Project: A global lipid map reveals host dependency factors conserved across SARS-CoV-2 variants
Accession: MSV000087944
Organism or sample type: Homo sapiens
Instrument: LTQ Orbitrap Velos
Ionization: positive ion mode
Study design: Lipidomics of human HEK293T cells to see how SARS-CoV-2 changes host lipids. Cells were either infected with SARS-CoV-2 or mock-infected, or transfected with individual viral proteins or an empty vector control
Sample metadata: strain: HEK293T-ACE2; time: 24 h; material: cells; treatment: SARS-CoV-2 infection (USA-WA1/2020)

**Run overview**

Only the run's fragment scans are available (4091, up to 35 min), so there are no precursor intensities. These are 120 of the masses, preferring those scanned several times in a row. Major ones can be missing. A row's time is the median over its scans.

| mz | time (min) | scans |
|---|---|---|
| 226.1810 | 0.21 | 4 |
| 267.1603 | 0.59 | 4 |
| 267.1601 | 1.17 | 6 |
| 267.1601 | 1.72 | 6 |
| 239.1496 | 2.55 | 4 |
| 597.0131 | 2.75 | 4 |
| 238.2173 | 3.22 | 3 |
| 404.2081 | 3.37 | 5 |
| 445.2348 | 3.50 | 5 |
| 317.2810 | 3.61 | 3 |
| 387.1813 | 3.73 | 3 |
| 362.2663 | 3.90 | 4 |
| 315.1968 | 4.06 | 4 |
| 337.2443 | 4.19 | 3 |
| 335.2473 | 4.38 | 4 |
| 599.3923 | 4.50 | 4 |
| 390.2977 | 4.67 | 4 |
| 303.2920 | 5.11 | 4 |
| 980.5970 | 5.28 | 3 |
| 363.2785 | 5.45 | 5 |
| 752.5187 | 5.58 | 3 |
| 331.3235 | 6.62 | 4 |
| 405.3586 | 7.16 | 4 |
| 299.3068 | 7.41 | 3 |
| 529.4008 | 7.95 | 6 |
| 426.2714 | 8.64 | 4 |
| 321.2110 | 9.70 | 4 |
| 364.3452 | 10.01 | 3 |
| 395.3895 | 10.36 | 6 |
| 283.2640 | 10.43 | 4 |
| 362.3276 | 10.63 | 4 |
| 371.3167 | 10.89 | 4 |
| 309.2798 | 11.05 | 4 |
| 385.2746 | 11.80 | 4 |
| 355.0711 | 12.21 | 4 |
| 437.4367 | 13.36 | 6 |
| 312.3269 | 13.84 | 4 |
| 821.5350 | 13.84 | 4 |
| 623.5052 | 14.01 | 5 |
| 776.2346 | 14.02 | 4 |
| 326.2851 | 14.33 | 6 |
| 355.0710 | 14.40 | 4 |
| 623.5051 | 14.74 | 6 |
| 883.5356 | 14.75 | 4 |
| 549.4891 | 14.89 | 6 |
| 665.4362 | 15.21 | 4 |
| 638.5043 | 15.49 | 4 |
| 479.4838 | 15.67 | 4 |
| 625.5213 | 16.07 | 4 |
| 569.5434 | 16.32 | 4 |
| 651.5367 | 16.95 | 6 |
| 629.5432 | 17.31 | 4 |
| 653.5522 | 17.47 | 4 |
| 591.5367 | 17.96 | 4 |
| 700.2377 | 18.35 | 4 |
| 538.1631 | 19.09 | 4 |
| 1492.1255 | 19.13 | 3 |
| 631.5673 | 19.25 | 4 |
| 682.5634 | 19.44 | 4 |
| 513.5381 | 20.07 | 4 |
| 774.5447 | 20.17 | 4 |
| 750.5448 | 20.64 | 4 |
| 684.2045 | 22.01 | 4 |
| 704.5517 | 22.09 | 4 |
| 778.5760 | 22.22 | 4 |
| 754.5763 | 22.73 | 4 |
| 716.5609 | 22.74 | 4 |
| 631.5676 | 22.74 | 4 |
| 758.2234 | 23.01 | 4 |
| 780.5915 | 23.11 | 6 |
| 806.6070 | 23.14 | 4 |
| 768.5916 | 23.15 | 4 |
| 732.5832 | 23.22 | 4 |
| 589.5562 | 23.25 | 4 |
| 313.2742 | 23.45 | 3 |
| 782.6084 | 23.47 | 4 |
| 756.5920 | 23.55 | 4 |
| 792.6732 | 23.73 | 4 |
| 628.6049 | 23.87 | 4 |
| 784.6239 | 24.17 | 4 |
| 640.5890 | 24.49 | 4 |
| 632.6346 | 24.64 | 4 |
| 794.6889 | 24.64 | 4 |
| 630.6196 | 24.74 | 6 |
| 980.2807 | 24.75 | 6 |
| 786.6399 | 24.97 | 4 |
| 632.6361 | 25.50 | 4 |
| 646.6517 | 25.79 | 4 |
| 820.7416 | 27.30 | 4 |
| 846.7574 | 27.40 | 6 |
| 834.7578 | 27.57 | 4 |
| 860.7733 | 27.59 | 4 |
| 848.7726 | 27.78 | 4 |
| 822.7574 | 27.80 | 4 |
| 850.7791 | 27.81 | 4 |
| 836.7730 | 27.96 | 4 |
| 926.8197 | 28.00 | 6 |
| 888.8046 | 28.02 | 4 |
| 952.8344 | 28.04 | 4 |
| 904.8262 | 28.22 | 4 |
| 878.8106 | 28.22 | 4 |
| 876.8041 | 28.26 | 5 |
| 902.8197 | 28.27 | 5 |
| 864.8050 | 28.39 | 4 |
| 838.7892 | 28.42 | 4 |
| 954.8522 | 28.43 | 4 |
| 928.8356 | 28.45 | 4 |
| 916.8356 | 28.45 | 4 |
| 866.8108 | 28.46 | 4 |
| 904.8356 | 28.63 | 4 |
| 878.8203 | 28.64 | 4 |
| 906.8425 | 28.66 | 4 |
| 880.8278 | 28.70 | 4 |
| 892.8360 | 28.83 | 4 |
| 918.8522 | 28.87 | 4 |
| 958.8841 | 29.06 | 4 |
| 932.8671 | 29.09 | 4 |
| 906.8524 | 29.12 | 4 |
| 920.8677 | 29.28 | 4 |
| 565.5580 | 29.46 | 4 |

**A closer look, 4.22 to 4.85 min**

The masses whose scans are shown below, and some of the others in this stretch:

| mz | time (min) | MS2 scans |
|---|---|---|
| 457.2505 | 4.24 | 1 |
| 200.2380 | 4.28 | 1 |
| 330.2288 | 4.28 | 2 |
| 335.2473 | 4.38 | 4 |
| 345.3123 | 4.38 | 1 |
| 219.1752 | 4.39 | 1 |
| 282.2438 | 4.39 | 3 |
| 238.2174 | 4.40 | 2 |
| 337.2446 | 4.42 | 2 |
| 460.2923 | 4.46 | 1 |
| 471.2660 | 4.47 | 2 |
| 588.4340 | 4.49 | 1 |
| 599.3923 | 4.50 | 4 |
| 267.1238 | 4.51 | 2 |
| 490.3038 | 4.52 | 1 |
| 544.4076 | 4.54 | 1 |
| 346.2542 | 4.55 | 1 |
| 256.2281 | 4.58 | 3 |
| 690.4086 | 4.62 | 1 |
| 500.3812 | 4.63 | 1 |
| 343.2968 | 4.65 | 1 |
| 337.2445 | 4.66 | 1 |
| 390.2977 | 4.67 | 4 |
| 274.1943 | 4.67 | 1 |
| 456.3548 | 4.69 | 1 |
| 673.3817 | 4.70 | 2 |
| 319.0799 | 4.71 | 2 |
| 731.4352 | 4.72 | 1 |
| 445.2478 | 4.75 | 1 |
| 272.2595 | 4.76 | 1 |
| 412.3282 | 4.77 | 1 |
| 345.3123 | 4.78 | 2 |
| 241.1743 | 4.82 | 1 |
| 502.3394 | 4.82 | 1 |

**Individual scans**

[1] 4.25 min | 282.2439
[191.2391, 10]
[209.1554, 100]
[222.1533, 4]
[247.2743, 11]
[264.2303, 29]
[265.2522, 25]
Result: Ion formula C17H32NO2+; adduct and structure open. (p = 0.97).
Peak assignments: m/z 209.1554 C13H21O2+ (loss of C4H11N)

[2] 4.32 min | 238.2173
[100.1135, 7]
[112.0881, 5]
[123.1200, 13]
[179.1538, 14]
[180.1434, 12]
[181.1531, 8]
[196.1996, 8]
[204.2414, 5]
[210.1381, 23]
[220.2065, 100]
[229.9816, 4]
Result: Tentative composition C15H28NO+. (p = 0.81).
Peak assignments: m/z 220.2065 C15H26N+ (loss of H2O) | m/z 100.1135 C6H14N+ (loss of C9H14O)

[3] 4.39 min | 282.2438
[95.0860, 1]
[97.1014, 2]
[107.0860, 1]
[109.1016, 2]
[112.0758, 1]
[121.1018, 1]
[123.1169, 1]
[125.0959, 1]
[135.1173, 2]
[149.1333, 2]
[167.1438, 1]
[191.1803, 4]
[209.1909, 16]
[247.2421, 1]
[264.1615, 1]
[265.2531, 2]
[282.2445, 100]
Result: Tentative composition C17H32NO2+. (p = 0.72).
Peak assignments: m/z 282.2445 precursor | m/z 209.1909 C14H25O+ (loss of C3H7NO) | m/z 191.1803 C14H23+ (loss of C3H9NO2) | m/z 167.1438 C11H19O+ (loss of C6H13NO) | m/z 149.1333 C11H17+ (loss of C6H15NO2) | m/z 135.1173 C10H15+ (loss of C7H17NO2) | m/z 125.0959 C8H13O+ (loss of C9H19NO) | m/z 123.1169 C9H15+ (loss of C8H17NO2) | m/z 121.1018 C9H13+ (loss of C8H19NO2) | m/z 112.0758 C6H10NO+ (loss of C11H22O) | m/z 109.1016 C8H13+ (loss of C9H19NO2) | m/z 107.0860 C8H11+ (loss of C9H21NO2) | m/z 97.1014 C7H13+ (loss of C10H19NO2) | m/z 95.0860 C7H11+ (loss of C10H21NO2)

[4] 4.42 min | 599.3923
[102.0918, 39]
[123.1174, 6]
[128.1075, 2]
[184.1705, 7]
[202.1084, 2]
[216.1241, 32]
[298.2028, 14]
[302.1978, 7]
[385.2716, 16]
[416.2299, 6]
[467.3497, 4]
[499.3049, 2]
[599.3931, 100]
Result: Tentative formulas, best first: C31H55N2O9+, score 0.68. Assuming C31H55N2O9+: assigned product ions: 499.3049 C25H43N2O8+, 467.3497 C26H47N2O5+, 416.2299 C20H34NO8+, 385.2716 C20H37N2O5+, 302.1978 C15H28NO5+, 298.2028 C16H28NO4+, 216.1241 C10H18NO4+, 202.1084 C9H16NO4+, 184.1705 C11H22NO+, 128.1075 C7H14NO+, 123.1174 C9H15+, 102.0918 C5H12NO+.

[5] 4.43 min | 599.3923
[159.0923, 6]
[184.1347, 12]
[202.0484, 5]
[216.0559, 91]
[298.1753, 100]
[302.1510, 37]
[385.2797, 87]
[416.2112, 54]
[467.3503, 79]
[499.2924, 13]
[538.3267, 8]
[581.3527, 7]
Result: Mass differences fit C5H8O4 to 467.3503. Low-mass fragments fit 159.0923 C10H11N2+.

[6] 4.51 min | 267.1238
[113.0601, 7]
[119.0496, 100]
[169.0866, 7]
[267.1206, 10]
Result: Ion formula C14H19O5+; adduct and structure open. (p = 1.00). Likely class: Benzene and substituted derivatives.
Peak assignments: m/z 169.0866 C9H13O3+ (loss of C5H6O2) | m/z 119.0496 C8H7O+ (loss of C6H12O4) | m/z 113.0601 C6H9O2+ (loss of C8H10O3)

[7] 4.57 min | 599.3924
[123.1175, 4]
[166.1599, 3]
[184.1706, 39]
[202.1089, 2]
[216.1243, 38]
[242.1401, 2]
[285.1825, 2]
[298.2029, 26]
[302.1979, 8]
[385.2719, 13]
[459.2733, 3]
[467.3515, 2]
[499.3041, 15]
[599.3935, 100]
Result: Low-mass fragments fit 166.1599 C11H20N+, 123.1175 C9H15+. Tentative formulas, best first: C31H55N2O9+, score 0.48.

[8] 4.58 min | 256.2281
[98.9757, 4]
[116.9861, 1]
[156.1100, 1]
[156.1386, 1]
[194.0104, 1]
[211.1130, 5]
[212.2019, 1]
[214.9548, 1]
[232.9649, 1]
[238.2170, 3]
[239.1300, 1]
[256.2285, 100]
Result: Ion formula C15H30NO2+; adduct and structure open. A better scan would help confirm this.

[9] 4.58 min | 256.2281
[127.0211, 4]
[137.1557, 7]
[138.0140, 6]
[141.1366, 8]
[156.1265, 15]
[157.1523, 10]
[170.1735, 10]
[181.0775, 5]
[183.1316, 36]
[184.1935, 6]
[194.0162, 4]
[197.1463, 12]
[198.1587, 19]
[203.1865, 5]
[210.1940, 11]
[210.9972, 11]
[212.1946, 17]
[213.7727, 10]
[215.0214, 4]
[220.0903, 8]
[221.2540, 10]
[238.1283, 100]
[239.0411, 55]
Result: Tentative composition C15H30NO2+. Much of the strong signal is not assigned to this ion.

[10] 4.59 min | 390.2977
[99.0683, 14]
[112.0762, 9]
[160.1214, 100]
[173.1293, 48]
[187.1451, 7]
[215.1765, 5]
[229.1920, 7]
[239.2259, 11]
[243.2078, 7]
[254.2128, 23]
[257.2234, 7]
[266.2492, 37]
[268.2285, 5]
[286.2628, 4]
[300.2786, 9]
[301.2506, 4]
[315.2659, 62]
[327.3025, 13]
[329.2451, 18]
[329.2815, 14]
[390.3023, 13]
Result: Mass differences fit C2H5NO2 to 315.2659. Low-mass fragments fit 173.1293 C8H17N2O2+, 112.0762 C6H10NO+. Tentative formulas, best first: C19H40N3O5+, score 0.45.

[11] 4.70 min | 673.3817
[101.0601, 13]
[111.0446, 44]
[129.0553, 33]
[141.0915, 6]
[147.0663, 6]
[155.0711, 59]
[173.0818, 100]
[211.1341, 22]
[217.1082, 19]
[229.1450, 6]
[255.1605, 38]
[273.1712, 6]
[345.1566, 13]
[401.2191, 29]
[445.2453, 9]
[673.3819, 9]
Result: Tentative composition C34H57O13+. Another ion of the same compound would help confirm this. (p = 0.74).
Peak assignments: m/z 673.3819 precursor | m/z 445.2453 C22H37O9+ | m/z 401.2191 C20H33O8+ | m/z 345.1566 C16H25O8+ | m/z 273.1712 C14H25O5+ | m/z 255.1605 C14H23O4+ | m/z 229.1450 C12H21O4+ | m/z 217.1082 C10H17O5+ | m/z 211.1341 C12H19O3+ | m/z 173.0818 C8H13O4+ | m/z 155.0711 C8H11O3+ | m/z 147.0663 C6H11O4+ | m/z 141.0915 C8H13O2+ | m/z 129.0553 C6H9O3+ | m/z 111.0446 C6H7O2+ | m/z 101.0601 C5H9O2+

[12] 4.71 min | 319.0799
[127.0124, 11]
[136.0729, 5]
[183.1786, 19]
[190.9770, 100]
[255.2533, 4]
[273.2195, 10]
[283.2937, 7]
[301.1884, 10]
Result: Tentative composition C20H15O2S+. A better scan would help confirm this. Much of the strong signal is not assigned to this ion.

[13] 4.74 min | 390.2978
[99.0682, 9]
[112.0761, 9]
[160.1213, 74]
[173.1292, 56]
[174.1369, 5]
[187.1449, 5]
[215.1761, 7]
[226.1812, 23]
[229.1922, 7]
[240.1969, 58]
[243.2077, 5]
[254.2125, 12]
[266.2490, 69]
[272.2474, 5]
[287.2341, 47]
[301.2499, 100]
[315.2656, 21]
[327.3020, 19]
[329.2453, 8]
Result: Mass differences fit C2H5NO2 to 315.2656. Low-mass fragments fit 173.1292 C8H17N2O2+, 112.0761 C6H10NO+. Tentative formulas, best first: C19H40N3O5+, score 0.26.

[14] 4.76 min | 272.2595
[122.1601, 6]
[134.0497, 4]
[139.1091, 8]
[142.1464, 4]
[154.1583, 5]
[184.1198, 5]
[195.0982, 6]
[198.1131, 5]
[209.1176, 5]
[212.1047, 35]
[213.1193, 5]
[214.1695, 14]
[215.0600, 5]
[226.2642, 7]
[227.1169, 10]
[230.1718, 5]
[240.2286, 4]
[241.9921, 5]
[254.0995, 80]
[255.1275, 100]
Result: Tentative composition C16H34NO2+. Much of the strong signal is not assigned to this ion.

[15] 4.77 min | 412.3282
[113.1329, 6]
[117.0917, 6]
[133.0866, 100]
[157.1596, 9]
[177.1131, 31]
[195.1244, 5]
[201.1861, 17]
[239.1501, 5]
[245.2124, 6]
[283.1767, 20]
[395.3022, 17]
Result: [M+NH4]+ of C20H42O7; best candidate, uncertain: CCCCCCCCOCCOCCOCCOCCOCCOCCO. (p = 0.54).
Peak assignments: m/z 395.3022 C20H43O7+ (loss of NH3) | m/z 283.1767 C12H27O7+ (loss of C8H19N) | m/z 239.1501 C10H23O6+ (loss of C10H23NO) | m/z 201.1861 C12H25O2+ | m/z 195.1244 C8H19O5+ | m/z 177.1131 C8H17O4+ | m/z 157.1596 C10H21O+ | m/z 133.0866 C6H13O3+ | m/z 117.0917 C6H13O2+ | m/z 113.1329 C8H17+
Structure candidates for C20H42O7 [M+NH4]+, most likely first: CCCCCCCCOCCOCCOCCOCCOCCOCCO (54%) | something else (46%)

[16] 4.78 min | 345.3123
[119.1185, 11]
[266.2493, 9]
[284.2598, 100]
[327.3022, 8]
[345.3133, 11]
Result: Tentative composition C19H41N2O3+. (p = 0.54).
Peak assignments: m/z 345.3133 precursor | m/z 327.3022 C19H39N2O2+ (loss of H2O) | m/z 284.2598 C17H34NO2+ (loss of C2H7NO) | m/z 266.2493 C17H32NO+ | m/z 119.1185 C5H15N2O+
Structure candidates for C19H40N2O3 [M+H]+, most likely first: C[N+](C)([O-])CCCNC(=O)CCCCCCCCCCCCCO (in silico) (13%) | something else (87%)

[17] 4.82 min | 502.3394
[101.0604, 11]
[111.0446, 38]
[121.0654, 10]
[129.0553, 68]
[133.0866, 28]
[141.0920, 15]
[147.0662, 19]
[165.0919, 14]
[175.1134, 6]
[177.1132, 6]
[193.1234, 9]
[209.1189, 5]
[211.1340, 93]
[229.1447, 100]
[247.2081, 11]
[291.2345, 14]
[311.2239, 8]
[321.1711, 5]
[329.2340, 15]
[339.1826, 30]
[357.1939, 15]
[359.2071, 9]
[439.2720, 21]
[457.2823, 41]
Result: Mass differences fit C2H7N to 457.2823. Tentative formulas, best first: C26H48NO8+, score 0.67. Assuming C26H48NO8+: assigned product ions: 457.2823 C24H41O8+, 439.2720 C24H39O7+, 359.2071 C18H31O7+, 329.2340 C18H33O5+, 311.2239 C18H31O4+, 229.1447 C12H21O4+, 211.1340 C12H19O3+, 209.1189 C12H17O3+, 193.1234 C12H17O2+, 177.1132 C8H17O4+, 175.1134 C12H15O+, 165.0919 C10H13O2+, 147.0662 C6H11O4+, 141.0920 C8H13O2+, 133.0866 C6H13O3+, 129.0553 C6H9O3+, 121.0654 C8H9O+, 111.0446 C6H7O2+, 101.0604 C5H9O2+.

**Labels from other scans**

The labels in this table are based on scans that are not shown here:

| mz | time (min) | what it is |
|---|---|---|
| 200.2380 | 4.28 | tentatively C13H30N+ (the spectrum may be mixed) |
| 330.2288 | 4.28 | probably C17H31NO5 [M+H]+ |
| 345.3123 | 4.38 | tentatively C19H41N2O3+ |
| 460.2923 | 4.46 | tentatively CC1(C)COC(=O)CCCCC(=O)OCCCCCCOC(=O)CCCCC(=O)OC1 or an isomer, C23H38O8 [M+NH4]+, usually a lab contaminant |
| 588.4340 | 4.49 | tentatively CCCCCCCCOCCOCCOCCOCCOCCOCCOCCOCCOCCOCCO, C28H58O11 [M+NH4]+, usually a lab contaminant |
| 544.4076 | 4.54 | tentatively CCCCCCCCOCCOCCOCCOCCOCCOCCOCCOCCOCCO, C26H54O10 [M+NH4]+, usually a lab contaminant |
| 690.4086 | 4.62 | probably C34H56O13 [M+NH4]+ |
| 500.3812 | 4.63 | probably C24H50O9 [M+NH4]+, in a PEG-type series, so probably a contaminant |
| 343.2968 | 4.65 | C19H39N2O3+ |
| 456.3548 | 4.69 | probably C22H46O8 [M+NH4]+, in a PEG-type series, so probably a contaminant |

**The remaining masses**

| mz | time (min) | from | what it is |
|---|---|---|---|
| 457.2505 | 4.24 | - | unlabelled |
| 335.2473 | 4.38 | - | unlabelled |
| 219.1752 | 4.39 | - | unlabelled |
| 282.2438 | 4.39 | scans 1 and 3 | C17H32NO2+ |
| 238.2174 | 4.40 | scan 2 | tentatively C15H28NO+ |
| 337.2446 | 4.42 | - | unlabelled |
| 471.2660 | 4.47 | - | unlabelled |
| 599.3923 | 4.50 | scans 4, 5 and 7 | unlabelled |
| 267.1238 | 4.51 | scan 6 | C14H19O5+ |
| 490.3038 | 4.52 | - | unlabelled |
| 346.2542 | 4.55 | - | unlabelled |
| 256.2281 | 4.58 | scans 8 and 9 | probably C15H30NO2+ |
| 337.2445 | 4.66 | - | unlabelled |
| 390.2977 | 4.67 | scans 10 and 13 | unlabelled |
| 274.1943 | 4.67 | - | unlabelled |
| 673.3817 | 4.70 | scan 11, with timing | probably [M+H]+ of the molecule that gives 690.4086 (C34H56O13) |
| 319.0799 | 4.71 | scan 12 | tentatively C20H15O2S+ (the spectrum may be mixed) |
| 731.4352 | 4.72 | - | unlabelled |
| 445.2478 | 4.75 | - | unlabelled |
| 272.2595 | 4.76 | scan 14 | tentatively C16H34NO2+ (the spectrum may be mixed) |
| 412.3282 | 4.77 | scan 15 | tentatively CCCCCCCCOCCOCCOCCOCCOCCOCCO, C20H42O7 [M+NH4]+, usually a lab contaminant |
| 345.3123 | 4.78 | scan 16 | tentatively C19H41N2O3+ |
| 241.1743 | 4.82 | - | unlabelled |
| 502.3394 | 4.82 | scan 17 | unlabelled |

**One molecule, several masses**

- At 4.62 min, 2 masses probably come from one molecule, C34H56O13: 690.4086 [M+NH4]+ and 673.3817 [M+H]+.